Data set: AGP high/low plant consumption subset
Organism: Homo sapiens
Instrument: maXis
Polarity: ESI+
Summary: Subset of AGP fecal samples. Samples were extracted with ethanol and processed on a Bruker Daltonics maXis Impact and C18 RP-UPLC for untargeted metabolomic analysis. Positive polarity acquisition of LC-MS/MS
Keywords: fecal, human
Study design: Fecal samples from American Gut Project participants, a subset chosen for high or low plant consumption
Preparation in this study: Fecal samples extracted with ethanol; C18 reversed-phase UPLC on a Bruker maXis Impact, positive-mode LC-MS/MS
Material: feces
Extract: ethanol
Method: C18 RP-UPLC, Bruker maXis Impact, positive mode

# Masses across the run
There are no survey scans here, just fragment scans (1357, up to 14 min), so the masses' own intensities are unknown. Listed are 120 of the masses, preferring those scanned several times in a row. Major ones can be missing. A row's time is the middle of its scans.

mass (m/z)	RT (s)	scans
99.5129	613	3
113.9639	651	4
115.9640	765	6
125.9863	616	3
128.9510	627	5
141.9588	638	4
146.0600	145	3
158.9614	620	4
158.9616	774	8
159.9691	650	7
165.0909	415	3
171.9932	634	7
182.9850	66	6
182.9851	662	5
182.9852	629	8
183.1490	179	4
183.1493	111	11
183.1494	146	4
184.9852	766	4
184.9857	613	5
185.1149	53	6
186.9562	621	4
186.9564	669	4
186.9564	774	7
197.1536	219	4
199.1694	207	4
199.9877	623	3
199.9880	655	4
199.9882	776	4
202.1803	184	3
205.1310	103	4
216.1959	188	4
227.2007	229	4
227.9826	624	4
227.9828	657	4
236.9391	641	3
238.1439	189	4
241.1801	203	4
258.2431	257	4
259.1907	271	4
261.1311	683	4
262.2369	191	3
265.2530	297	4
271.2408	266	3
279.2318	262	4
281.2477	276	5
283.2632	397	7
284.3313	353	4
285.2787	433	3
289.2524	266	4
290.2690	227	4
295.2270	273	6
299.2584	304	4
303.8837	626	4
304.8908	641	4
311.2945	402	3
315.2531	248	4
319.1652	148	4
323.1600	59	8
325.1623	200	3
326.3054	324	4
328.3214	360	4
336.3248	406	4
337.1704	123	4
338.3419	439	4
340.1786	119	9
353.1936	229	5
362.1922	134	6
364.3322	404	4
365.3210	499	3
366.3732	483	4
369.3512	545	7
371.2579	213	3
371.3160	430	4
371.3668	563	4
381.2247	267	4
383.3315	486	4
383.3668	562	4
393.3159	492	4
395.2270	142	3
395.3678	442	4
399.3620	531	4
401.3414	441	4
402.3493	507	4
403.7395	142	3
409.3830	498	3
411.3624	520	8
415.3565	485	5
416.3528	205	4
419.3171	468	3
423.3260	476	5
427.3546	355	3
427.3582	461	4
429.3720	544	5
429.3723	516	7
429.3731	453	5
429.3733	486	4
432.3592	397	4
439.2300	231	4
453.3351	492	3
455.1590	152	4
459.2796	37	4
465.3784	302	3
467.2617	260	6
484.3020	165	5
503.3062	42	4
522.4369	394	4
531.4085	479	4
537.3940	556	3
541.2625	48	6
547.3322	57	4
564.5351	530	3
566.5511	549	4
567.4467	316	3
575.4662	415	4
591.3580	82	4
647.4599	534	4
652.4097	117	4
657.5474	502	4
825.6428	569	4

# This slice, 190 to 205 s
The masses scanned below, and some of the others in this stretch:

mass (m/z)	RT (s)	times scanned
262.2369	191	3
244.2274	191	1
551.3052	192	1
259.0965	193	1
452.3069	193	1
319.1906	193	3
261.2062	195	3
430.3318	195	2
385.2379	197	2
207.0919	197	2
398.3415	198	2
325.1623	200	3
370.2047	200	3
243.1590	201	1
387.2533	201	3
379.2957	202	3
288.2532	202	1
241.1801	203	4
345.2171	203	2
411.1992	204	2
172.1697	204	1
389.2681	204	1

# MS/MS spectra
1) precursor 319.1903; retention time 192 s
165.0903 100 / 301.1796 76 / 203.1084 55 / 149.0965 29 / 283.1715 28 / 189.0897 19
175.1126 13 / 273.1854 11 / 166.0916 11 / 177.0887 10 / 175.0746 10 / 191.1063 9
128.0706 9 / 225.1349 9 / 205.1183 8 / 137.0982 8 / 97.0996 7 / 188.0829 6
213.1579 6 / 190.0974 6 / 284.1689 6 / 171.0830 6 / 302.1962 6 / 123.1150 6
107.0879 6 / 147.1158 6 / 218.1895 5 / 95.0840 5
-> The ion is C19H27O4+. A better scan would help confirm this.
Peak formulas, by exact mass:
- 149.0965: C10H13O+ loss of C9H14O3
- 165.0903: C10H13O2+ loss of C9H14O2
- 175.0746: C11H11O2+ loss of C8H16O2
- 175.1126: C12H15O+ loss of C7H12O3
- 191.1063: C12H15O2+ loss of C7H12O2
- 273.1854: C18H25O2+ loss of CH2O2
- 301.1796: C19H25O3+ loss of H2O

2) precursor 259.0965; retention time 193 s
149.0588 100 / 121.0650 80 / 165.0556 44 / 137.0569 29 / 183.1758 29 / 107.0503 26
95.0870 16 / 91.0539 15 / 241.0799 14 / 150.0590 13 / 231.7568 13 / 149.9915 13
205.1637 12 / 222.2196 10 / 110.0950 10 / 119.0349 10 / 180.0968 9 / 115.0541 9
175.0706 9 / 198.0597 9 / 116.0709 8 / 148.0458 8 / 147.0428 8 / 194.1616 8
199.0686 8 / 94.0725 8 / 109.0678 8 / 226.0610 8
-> The ion is C15H15O4+.

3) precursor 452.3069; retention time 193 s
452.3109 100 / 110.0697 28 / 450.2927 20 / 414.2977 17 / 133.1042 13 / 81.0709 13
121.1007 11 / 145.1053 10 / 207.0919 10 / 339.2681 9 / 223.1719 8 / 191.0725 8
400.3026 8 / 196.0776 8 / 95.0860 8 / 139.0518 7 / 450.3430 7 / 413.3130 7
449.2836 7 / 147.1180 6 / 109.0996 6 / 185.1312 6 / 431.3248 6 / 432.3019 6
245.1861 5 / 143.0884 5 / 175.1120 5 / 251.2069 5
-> Neutral losses: HF to 432.3019. By mass alone: 121.1007 C9H13+, 95.0860 C7H11+. Formula: undetermined. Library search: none.

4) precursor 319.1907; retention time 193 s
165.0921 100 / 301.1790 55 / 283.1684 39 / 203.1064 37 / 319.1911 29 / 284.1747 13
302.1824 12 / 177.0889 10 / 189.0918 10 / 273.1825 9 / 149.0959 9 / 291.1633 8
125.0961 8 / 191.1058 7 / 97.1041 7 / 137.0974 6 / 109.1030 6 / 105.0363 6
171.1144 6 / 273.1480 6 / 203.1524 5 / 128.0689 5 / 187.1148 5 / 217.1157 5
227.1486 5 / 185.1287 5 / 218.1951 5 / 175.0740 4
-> The ion is C19H27O4+. A better scan would help confirm this.
Peak formulas, by exact mass:
- 125.0961: C8H13O+ loss of C11H14O3
- 149.0959: C10H13O+ loss of C9H14O3
- 165.0921: C10H13O2+ loss of C9H14O2
- 189.0918: C12H13O2+ loss of C7H14O2
- 203.1064: C13H15O2+ loss of C6H12O2
- 273.1480: C17H21O3+ loss of C2H6O
- 283.1684: C19H23O2+ loss of 2 H2O
- 301.1790: C19H25O3+ loss of H2O
- 319.1911: precursor

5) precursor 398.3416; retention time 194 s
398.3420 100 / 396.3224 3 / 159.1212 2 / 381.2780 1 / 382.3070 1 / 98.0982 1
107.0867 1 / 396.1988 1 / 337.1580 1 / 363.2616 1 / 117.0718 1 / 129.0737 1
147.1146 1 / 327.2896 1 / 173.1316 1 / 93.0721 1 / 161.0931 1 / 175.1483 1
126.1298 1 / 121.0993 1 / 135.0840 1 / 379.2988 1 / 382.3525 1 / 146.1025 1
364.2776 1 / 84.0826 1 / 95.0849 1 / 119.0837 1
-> Tentative composition C27H44NO+.

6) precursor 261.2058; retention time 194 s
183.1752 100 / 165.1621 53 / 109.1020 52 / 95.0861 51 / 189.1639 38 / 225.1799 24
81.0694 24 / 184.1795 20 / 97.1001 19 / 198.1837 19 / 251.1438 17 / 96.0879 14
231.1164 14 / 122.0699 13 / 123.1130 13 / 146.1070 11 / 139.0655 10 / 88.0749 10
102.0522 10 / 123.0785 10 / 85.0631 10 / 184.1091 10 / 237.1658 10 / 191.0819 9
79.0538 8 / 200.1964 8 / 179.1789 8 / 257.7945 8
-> Tentative composition C14H29O4+. A better scan would help confirm this.
Peak formulas, by exact mass:
- 79.0538: C6H7+
- 81.0694: C6H9+
- 95.0861: C7H11+
- 109.1020: C8H13+
- 179.1789: C13H23+
- 183.1752: C12H23O+ loss of C2H6O3
- 189.1639: C14H21+
Ranked candidates for C14H28O4 [M+H]+:
- 0.05 Ipurolic acid, CCCC(O)CCCCCCCC(O)CC(=O)O
- 0.04 7,11-dihydroxytetradecanoic acid, CCCC(O)CCCC(O)CCCCCC(=O)O
- 0.04 3,14-dihydroxymyristic acid, O=C(O)CC(O)CCCCCCCCCCCO
- 0.87 other

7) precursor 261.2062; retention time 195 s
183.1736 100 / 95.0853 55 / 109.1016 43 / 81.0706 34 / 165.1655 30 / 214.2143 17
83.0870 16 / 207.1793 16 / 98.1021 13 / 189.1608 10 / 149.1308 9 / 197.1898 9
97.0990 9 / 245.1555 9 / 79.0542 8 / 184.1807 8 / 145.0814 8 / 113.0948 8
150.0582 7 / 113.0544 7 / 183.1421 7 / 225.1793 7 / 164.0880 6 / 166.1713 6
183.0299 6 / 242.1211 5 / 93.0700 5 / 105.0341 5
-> Tentative composition C14H29O4+. A better scan would help confirm this.
Peak formulas, by exact mass:
- 79.0542: C6H7+
- 81.0706: C6H9+
- 93.0700: C7H9+
- 95.0853: C7H11+
- 109.1016: C8H13+
- 183.1736: C12H23O+ loss of C2H6O3
- 197.1898: C13H25O+ loss of CH2O2 + H2O
Ranked candidates for C14H28O4 [M+H]+:
- 0.05 Ipurolic acid, CCCC(O)CCCCCCCC(O)CC(=O)O
- 0.04 7,11-dihydroxytetradecanoic acid, CCCC(O)CCCC(O)CCCCCC(=O)O
- 0.04 3,14-dihydroxymyristic acid, O=C(O)CC(O)CCCCCCCCCCCO
- 0.87 other

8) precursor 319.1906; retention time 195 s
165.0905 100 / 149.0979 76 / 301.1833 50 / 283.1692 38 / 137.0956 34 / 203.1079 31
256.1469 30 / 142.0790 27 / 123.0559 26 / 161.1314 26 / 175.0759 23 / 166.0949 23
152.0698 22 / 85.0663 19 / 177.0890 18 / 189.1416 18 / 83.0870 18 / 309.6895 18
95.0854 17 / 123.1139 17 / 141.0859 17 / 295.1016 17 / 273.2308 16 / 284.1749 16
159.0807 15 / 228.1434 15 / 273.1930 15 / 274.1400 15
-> The ion is C19H27O4+.

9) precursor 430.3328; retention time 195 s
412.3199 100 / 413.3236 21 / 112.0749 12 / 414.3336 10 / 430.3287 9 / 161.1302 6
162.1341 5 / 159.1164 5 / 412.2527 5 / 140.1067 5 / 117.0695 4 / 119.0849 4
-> The ion is C27H44NO3+. A better scan would help confirm this.
Peak formulas, by exact mass:
- 112.0749: C6H10NO+
- 117.0695: C9H9+
- 119.0849: C9H11+
- 140.1067: C8H14NO+
- 159.1164: C12H15+
- 412.3199: C27H42NO2+ loss of H2O
- 430.3287: precursor

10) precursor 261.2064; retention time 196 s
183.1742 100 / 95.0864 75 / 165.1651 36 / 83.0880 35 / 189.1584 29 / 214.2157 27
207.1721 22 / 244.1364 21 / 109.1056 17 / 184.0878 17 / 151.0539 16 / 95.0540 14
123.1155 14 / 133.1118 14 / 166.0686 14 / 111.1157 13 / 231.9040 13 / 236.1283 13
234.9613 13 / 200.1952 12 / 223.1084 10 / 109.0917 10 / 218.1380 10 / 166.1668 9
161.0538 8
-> Tentative composition C14H29O4+.

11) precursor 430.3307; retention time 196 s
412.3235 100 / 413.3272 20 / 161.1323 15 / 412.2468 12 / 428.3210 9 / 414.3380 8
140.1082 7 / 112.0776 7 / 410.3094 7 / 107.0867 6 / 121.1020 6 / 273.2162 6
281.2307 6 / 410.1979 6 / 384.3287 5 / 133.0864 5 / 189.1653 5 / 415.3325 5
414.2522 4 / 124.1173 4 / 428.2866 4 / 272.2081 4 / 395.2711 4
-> The ion is C27H44NO3+.

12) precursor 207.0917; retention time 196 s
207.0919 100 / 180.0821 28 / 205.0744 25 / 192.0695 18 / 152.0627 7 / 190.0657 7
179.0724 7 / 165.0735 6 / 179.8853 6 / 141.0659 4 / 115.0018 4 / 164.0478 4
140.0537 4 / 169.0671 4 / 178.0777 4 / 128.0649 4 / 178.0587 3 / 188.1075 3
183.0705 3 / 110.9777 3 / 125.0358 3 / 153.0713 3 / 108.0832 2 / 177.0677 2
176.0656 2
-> Ion C14H11N2+, likely [M+H]+ of C14H10N2; structure open.

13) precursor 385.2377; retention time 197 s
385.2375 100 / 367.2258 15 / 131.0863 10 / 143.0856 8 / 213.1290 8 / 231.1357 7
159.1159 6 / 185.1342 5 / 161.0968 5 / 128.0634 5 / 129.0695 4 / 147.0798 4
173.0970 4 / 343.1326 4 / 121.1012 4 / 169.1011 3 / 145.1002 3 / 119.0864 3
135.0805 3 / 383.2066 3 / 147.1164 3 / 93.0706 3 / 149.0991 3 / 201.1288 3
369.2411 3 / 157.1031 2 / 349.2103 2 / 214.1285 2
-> The ion is C24H33O4+.

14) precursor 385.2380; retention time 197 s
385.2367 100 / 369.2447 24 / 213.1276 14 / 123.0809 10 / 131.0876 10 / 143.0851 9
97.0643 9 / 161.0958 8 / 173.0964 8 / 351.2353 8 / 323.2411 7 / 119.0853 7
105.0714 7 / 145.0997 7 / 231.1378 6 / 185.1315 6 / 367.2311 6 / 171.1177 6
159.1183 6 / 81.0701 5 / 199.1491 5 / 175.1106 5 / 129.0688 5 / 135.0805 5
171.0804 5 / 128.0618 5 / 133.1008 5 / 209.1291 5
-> Tentative composition C24H33O4+.

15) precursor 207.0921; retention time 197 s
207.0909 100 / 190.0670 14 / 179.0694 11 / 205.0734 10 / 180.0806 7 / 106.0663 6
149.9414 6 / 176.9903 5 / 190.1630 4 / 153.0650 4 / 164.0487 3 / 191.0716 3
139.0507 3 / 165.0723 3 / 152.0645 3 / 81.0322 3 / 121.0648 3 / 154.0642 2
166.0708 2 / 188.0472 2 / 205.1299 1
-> Tentative composition C14H11N2+. A better scan would help confirm this.

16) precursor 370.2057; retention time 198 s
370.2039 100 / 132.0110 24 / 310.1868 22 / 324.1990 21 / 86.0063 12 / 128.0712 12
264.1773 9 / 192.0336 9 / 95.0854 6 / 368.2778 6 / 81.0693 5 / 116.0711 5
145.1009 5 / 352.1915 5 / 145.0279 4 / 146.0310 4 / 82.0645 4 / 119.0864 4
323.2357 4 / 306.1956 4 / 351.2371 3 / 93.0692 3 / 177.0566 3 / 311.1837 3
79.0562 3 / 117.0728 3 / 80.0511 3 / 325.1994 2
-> Ion C19H32NO4S+, likely [M+H]+ of C19H31NO4S; structure open. Class: Carboxylic acids and derivatives. A better scan would help confirm this.
Peak formulas, by exact mass:
- 81.0693: C6H9+
- 82.0645: C5H8N+
- 86.0063: C3H4NS+
- 93.0692: C7H9+
- 95.0854: C7H11+
- 116.0711: C5H10NO2+
- 117.0728: C6H13S+
- 119.0864: C9H11+
- 128.0712: C6H10NO2+
- 132.0110: C4H6NO2S+
- 145.0279: C9H5O2+
- 145.1009: C11H13+
- 192.0336: C6H10NO4S+ loss of C13H22
- 264.1773: C16H26NS+ loss of C3H6O4
- 324.1990: C18H30NO2S+ loss of CH2O2
- 370.2039: precursor

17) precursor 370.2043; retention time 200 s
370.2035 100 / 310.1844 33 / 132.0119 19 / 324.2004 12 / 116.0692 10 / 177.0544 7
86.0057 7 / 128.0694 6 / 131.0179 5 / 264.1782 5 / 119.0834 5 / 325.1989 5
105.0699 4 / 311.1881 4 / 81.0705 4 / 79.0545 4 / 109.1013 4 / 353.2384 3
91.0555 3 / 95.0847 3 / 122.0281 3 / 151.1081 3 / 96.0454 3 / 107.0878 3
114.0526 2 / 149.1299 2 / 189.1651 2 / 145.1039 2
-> Ion C19H32NO4S+, likely [M+H]+ of C19H31NO4S; structure open. Class: Carboxylic acids and derivatives.
Peak formulas, by exact mass:
- 79.0545: C6H7+
- 81.0705: C6H9+
- 86.0057: C3H4NS+
- 95.0847: C7H11+
- 96.0454: C5H6NO+
- 105.0699: C8H9+
- 109.1013: C8H13+
- 132.0119: C4H6NO2S+
- 145.1039: C8H17S+
- 177.0544: C10H9O3+
- 264.1782: C16H26NS+ loss of C3H6O4
- 310.1844: C17H28NO2S+ loss of C2H4O2
- 324.2004: C18H30NO2S+ loss of CH2O2
- 370.2035: precursor

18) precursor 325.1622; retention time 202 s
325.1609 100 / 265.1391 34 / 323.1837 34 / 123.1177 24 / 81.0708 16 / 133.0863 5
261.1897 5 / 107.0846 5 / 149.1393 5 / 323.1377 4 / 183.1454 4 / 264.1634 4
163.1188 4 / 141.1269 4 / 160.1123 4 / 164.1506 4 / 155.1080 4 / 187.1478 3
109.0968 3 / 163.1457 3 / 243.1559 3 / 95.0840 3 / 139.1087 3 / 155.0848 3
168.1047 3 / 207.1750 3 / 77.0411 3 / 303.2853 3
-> Tentative composition C15H26NaO6+.

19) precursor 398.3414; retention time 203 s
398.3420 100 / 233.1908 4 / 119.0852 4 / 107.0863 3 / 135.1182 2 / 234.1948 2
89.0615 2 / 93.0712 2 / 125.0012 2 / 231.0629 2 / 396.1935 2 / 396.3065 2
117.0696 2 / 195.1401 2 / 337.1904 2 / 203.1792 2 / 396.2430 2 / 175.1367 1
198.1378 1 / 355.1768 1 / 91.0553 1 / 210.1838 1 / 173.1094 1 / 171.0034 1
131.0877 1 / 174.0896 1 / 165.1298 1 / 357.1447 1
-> The ion is C27H44NO+.

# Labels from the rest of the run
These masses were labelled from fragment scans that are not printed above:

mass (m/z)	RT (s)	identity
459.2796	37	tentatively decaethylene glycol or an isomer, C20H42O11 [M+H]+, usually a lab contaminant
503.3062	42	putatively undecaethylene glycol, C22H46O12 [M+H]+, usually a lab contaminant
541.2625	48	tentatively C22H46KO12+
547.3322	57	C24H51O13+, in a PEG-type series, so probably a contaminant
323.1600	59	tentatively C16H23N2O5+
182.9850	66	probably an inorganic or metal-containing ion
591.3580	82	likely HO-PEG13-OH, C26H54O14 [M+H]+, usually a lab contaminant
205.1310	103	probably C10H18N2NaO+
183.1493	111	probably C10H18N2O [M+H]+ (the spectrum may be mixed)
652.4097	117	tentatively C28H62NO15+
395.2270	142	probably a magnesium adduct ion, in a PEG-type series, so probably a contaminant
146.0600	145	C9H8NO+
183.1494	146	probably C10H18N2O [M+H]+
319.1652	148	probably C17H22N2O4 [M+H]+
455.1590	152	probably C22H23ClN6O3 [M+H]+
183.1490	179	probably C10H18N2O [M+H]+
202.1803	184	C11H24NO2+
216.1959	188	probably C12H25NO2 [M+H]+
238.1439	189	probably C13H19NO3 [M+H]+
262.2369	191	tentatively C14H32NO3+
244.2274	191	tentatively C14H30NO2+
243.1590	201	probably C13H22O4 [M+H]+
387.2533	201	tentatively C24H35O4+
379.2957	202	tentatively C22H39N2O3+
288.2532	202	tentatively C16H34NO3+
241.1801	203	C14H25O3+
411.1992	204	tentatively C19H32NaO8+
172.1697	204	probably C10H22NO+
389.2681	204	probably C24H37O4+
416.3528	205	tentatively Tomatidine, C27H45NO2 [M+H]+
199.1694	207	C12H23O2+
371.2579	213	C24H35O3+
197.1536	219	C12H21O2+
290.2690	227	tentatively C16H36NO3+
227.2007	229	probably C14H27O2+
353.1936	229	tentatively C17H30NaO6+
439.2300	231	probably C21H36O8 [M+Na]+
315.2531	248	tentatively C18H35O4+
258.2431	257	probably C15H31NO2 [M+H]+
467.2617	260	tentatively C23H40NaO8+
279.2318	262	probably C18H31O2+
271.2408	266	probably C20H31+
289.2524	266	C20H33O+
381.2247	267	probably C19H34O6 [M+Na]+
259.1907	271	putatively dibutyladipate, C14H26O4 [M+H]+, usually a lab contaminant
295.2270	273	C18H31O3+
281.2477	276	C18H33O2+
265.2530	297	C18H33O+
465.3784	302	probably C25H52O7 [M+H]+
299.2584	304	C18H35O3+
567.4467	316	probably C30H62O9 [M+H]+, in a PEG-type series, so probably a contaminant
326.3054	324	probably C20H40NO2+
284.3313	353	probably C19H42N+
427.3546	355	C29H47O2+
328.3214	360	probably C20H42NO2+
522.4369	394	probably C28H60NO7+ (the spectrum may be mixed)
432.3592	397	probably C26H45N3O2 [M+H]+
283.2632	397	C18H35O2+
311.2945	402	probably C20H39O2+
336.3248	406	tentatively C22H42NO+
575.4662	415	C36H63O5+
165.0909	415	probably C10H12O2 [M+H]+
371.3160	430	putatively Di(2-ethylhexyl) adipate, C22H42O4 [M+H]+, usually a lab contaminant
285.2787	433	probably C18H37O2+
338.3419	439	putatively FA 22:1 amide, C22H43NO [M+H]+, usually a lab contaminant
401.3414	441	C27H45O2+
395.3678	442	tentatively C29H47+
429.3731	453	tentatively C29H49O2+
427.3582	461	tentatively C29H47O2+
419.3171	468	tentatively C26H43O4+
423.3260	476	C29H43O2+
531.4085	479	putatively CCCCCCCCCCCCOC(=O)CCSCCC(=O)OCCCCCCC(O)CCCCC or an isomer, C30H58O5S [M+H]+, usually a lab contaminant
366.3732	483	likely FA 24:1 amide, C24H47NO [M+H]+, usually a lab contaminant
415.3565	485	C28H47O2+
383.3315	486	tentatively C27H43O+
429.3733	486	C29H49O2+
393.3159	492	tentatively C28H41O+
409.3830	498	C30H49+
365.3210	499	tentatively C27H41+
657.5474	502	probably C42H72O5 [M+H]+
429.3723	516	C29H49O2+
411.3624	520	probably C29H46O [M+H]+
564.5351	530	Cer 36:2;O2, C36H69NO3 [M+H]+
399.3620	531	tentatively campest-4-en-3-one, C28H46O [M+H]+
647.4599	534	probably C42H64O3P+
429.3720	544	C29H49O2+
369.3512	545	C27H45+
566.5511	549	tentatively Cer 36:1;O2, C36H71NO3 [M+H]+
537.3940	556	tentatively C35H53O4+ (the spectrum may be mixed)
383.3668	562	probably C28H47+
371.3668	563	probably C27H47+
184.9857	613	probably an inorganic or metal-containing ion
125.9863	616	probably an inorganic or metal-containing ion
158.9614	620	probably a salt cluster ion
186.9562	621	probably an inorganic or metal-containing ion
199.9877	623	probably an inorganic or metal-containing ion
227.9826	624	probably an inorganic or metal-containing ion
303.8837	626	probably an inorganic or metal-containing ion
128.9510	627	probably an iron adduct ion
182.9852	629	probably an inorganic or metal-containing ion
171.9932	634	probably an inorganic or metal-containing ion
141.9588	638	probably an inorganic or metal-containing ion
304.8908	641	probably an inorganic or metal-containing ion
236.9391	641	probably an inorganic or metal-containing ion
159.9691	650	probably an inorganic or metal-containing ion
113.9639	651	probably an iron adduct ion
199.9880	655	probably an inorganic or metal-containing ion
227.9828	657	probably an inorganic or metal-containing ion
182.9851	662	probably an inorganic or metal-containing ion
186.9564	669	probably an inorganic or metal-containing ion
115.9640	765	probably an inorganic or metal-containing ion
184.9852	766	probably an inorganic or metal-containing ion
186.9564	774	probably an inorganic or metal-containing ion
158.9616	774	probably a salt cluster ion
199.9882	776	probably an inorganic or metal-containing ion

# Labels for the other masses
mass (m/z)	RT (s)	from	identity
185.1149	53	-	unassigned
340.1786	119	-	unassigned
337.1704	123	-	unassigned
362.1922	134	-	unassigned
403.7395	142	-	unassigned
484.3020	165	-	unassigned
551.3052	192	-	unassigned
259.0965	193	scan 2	probably C15H15O4+
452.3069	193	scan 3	unassigned
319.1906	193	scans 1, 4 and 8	probably C19H27O4+
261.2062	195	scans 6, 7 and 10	tentatively C14H29O4+
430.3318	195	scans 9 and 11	probably C27H44NO3+
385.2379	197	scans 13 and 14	probably C24H33O4+
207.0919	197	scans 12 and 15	probably C14H10N2 [M+H]+
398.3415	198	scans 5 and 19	tentatively C27H44NO+
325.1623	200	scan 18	tentatively C15H26NaO6+
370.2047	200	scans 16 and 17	probably C19H31NO4S [M+H]+
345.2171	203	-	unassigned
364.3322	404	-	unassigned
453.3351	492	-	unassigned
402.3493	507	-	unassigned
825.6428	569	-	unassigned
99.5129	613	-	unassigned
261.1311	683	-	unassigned